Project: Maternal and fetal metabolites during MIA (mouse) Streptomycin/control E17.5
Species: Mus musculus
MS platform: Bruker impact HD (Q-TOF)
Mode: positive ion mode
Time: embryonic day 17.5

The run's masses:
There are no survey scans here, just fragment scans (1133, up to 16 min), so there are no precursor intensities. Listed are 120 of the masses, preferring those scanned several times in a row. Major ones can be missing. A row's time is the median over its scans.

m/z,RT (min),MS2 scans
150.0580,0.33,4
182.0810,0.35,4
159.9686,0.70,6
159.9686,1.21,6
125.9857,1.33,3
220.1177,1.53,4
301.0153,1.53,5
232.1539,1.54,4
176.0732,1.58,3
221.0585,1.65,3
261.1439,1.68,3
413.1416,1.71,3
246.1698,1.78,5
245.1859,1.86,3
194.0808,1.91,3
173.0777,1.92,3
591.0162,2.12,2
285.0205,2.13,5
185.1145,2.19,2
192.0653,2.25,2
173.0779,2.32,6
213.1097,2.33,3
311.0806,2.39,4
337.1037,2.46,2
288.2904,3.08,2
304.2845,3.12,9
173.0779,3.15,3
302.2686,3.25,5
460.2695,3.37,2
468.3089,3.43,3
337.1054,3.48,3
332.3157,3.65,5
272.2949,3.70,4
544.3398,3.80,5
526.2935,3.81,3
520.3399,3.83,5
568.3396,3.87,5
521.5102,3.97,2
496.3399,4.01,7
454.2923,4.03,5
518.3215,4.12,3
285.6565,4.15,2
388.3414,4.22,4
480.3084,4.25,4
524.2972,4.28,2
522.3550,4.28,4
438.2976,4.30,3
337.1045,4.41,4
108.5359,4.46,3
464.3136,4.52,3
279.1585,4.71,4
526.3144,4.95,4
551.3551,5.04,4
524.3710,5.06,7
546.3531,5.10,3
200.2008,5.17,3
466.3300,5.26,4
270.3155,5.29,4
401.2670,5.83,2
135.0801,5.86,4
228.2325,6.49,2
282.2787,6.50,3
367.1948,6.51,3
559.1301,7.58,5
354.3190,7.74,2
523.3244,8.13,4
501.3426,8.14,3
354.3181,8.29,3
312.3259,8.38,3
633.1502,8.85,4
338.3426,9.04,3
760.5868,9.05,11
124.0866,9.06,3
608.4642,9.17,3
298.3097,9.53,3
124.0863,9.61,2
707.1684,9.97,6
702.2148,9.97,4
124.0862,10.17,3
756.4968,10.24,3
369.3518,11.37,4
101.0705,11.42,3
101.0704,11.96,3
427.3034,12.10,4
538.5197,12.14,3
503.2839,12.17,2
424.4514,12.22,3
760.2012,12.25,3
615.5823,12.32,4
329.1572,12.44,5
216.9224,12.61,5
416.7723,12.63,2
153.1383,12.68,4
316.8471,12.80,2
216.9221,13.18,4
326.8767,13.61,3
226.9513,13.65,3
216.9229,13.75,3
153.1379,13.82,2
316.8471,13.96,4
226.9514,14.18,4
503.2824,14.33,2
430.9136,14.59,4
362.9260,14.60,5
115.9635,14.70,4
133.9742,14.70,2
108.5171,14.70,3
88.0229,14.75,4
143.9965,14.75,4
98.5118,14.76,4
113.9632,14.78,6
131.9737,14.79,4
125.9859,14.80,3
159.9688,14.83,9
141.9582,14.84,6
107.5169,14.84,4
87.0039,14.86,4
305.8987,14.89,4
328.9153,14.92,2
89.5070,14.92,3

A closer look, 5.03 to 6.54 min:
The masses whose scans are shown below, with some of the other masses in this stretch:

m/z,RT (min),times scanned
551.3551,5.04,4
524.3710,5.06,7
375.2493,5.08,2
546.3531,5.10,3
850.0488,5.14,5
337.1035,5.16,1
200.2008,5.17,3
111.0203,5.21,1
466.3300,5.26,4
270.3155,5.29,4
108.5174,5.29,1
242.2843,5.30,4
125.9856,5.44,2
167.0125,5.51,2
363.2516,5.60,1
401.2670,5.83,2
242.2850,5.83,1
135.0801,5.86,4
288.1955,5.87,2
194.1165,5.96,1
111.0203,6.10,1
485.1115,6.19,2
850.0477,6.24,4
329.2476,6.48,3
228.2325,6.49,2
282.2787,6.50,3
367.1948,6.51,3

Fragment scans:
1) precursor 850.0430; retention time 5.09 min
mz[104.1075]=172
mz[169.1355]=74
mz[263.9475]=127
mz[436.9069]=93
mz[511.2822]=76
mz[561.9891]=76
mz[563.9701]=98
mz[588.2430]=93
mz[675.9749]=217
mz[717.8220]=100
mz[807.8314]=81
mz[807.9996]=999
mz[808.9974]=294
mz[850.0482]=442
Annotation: No formula scored well. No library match.

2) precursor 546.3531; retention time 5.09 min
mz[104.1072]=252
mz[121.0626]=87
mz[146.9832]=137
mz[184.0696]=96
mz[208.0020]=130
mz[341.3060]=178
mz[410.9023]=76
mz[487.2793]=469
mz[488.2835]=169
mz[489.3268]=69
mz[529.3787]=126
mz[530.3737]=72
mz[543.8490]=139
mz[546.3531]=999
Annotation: Tentatively the lipid LPC 18:0 (C26H54NO7P, [M+Na]+).
Assigned peaks:
- m/z 546.3531 precursor
- m/z 489.3268 C24H51NaO6P+ (loss of C2H3NO)
- m/z 487.2793 C23H45NaO7P+ (loss of C3H9N)
- m/z 146.9832 C4H4O4P+
- m/z 121.0626 C6H10NaO+
- m/z 104.1072 C5H14NO+

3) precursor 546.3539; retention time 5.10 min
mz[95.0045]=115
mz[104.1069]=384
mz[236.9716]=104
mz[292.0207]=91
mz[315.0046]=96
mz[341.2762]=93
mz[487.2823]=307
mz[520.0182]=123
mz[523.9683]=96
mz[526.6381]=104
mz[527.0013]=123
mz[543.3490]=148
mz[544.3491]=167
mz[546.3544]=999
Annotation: Tentatively the lipid LPC 18:0 or its isomer PC O-18:0 (C26H54NO7P, [M+Na]+).

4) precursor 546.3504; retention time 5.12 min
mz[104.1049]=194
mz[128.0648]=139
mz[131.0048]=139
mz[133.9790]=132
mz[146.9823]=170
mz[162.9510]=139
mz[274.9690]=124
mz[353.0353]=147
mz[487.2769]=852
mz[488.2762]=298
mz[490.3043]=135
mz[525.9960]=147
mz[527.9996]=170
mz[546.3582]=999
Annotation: Precursor loses C3H9N to 487.2769. Candidate ion formulas, none certain: C26H54NNaO7P+, score 0.12. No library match.

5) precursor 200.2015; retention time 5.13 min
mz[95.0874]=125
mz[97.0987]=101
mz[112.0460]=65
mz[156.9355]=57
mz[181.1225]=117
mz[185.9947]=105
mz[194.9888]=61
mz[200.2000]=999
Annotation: Best ion formula, uncertain: C12H26NO+.

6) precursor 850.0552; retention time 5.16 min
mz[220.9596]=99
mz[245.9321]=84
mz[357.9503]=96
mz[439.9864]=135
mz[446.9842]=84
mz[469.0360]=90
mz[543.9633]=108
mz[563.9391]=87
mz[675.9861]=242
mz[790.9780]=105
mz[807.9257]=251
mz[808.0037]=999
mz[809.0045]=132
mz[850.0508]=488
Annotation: Precursor loses C3H6 to 808.0037, C3H9N to 790.9780. No formula scored well. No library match.

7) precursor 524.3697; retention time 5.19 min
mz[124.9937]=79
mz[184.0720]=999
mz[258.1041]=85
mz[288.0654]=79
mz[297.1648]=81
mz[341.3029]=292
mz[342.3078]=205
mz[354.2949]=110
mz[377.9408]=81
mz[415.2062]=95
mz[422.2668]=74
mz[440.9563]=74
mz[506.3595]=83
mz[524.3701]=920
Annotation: Appears at about the same time as scan 2, and together they fit one molecule, C26H54NO7P, as [M+Na]+ there and [M+H]+ here. [M+H]+ of LPC 18:0, C26H54NO7P (rule-based lipid annotation).
Assigned peaks:
- m/z 524.3701 precursor
- m/z 506.3595 C26H53NO6P+ (loss of H2O)
- m/z 422.2668 C20H41NO6P+
- m/z 341.3029 C21H41O3+
- m/z 184.0720 C5H15NO4P+

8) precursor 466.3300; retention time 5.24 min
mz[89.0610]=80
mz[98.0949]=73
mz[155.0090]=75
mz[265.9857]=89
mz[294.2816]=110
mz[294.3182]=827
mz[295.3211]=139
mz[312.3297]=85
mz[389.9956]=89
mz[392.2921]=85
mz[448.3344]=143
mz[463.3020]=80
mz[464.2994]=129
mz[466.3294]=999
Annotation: Composition C23H49NO6P+; not identified further.

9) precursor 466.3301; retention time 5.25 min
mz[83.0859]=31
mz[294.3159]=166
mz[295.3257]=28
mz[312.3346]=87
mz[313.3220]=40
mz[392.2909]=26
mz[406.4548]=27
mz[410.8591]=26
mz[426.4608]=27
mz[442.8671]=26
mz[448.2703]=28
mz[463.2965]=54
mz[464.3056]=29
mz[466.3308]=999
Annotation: Best ion formula, uncertain: C23H49NO6P+.

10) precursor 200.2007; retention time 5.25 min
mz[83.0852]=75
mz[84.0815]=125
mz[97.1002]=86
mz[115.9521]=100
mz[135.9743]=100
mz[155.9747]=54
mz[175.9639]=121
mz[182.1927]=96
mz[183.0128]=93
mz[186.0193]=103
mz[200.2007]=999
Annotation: Best ion formula, uncertain: C12H26NO+.

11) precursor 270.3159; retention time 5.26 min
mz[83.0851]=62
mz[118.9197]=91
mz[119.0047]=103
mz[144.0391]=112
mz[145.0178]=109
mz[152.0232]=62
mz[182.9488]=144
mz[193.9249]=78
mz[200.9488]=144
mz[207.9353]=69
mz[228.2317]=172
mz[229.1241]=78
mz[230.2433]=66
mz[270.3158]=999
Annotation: Best ion formula, uncertain: C18H40N+.

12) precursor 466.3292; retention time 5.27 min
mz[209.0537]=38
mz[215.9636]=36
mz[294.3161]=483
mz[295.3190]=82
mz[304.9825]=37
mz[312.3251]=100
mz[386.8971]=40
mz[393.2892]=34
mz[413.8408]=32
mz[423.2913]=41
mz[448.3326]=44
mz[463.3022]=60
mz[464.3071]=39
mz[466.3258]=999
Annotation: Tentatively the lipid LPE O-18:1 (C23H48NO6P, [M+H]+).
Assigned peaks:
- m/z 466.3258 precursor
- m/z 312.3251 C20H42NO+
- m/z 294.3161 C20H40N+

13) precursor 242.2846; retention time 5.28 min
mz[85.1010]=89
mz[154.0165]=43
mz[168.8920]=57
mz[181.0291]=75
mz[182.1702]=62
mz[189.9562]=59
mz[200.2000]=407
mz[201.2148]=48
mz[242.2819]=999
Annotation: Composition C16H36N+; not identified further.

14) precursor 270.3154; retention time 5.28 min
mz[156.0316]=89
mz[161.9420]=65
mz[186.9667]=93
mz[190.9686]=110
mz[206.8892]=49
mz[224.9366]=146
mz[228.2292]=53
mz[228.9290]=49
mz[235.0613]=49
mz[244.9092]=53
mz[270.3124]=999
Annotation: Best ion formula, uncertain: C18H40N+.

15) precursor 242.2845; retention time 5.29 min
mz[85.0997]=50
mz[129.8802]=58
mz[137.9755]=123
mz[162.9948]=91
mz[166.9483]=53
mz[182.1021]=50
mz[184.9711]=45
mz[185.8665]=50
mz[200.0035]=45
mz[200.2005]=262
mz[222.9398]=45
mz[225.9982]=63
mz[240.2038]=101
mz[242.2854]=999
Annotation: Best ion formula, uncertain: C16H36N+.

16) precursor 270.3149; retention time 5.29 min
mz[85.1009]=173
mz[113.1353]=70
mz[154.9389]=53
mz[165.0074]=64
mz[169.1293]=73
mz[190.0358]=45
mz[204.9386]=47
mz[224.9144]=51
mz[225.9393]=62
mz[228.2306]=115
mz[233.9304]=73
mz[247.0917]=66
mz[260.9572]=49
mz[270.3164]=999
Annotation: Best ion formula, uncertain: C18H40N+.

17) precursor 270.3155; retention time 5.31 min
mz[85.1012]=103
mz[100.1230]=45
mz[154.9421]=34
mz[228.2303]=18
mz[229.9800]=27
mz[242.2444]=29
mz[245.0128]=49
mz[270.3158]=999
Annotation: Composition C18H40N+; not identified further.

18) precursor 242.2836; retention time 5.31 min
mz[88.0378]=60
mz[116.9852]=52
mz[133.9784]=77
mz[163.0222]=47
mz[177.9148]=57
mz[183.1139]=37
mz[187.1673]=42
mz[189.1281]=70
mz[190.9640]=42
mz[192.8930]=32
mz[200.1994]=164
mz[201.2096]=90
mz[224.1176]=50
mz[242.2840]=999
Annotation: Best ion formula, uncertain: C16H36N+. This scan alone may not settle the call.

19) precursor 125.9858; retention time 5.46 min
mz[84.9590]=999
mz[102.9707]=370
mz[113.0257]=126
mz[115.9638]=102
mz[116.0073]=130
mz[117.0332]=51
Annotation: Reads as calcium adduct ion (CaC3H4NO2+).

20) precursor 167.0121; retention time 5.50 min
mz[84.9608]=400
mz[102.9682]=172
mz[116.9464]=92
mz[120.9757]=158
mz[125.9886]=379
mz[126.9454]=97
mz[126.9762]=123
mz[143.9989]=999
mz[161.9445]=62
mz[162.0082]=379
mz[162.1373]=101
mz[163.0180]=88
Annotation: Reads as calcium adduct ion (CaC5H7N2O2+).

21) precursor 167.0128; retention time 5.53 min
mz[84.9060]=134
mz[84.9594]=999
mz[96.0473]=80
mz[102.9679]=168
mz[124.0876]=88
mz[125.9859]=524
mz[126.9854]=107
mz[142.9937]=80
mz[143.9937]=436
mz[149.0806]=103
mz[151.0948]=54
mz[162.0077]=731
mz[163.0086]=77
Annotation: Likely inorganic or metal-containing ion.

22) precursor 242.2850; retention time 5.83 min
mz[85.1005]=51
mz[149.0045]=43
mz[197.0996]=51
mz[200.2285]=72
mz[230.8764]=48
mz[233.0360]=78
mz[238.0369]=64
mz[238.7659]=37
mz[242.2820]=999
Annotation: Best ion formula, uncertain: C16H36N+.

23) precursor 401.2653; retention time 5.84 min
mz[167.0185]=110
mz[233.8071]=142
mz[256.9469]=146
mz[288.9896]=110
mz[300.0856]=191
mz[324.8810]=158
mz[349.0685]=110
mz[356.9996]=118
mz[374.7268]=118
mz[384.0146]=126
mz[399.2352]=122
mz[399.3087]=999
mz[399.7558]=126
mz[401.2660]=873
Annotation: Best ion formula, uncertain: C23H38NaO4+. This ion alone may not settle the call. Much of the strong signal is not assigned to this ion.

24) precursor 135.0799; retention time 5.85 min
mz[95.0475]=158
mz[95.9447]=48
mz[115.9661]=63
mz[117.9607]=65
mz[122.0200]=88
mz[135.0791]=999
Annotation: Best ion formula, uncertain: C9H11O+. This scan alone may not settle the call.

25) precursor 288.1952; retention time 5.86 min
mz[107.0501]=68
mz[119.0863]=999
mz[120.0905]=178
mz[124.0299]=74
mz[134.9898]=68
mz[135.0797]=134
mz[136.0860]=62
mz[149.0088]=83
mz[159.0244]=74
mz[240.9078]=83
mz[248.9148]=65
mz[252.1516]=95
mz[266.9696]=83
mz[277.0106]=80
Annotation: Best ion formula, uncertain: C18H26NO2+.
Assigned peaks:
- m/z 135.0797 C9H11O+
- m/z 119.0863 C9H11+

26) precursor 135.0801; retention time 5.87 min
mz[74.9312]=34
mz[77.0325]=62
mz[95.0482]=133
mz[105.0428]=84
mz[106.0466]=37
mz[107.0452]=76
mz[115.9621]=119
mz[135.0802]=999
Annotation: Best ion formula, uncertain: C9H11O+.

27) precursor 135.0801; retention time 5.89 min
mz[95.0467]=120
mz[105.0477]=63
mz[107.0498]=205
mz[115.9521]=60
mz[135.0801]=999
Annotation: Best ion formula, uncertain: C9H11O+.

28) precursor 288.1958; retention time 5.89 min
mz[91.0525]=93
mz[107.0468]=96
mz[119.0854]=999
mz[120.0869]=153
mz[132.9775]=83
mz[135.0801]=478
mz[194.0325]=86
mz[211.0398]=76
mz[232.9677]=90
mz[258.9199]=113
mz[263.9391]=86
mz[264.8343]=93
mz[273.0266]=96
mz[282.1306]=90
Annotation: Likely formula C18H22O2 ([M+NH4]+, ion C18H26NO2+). Class: Benzene and substituted derivatives. This scan alone may not settle the call.
Assigned peaks:
- m/z 135.0801 C9H11O+
- m/z 119.0854 C9H11+

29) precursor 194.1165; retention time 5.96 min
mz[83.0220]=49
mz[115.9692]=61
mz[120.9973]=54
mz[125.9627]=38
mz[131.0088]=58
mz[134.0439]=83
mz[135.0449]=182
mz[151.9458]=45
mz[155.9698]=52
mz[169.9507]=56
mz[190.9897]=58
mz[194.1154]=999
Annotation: Best ion formula, uncertain: C11H16NO2+. This scan alone may not settle the call.

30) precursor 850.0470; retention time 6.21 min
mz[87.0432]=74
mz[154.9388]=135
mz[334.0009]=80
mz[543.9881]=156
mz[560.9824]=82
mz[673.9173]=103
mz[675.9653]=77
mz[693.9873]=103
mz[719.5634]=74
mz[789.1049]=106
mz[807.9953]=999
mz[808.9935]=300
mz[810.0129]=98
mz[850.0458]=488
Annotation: Precursor loses C3H6 to 807.9953. No formula scored well. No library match.

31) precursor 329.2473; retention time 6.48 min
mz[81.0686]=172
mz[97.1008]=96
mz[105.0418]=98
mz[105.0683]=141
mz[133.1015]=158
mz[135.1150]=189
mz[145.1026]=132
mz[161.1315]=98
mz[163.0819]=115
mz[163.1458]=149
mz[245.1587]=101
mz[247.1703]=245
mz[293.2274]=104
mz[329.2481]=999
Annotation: Best ion formula, uncertain: C22H33O2+.

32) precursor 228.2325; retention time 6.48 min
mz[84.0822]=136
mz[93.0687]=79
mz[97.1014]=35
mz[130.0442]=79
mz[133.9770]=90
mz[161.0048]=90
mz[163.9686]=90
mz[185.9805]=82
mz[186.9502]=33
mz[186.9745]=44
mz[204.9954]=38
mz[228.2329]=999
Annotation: Best ion formula, uncertain: C14H30NO+. This scan alone may not settle the call.

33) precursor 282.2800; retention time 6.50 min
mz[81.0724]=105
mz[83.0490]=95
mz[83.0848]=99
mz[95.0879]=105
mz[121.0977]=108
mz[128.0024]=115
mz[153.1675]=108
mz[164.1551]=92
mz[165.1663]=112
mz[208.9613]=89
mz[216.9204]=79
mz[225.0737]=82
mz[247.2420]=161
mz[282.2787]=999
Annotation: Likely formula C18H35NO ([M+H]+, ion C18H36NO+).

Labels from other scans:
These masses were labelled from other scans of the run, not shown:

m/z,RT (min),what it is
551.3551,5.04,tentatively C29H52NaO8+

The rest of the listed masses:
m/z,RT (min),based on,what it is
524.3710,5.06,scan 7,"LPC 18:0, C26H54NO7P [M+H]+"
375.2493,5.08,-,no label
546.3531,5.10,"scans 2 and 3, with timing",probably [M+Na]+ of the molecule that gives 524.3710 (LPC 18:0)
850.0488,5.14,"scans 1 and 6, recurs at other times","no label (perhaps background, or a peak's tail)"
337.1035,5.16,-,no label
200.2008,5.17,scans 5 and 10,tentatively C12H26NO+
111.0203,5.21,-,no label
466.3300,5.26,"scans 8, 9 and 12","tentatively LPE O-18:1, C23H48NO6P [M+H]+"
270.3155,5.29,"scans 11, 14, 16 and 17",tentatively C18H40N+
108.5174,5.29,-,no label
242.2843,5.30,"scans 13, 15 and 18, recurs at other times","probably C16H36N+ (perhaps background, or a peak's tail)"
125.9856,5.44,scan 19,probably a calcium adduct ion
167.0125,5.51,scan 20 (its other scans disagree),probably a calcium adduct ion
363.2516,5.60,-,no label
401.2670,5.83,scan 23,tentatively C23H38NaO4+ (the spectrum may be mixed)
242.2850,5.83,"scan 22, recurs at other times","tentatively C16H36N+ (perhaps background, or a peak's tail)"
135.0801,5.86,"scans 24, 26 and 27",tentatively C9H11O+
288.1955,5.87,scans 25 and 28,probably C18H22O2 [M+NH4]+
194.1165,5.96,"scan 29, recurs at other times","tentatively C11H16NO2+ (perhaps background, or a peak's tail)"
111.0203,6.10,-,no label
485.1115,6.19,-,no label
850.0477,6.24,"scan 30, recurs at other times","no label (perhaps background, or a peak's tail)"
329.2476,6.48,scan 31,tentatively C22H33O2+
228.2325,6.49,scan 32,tentatively C14H30NO+
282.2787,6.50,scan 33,probably C18H35NO [M+H]+
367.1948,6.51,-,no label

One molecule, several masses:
- At 5.06 min, 2 masses probably come from one molecule, LPC 18:0 (C26H54NO7P): 524.3710 [M+H]+ and 546.3531 [M+Na]+.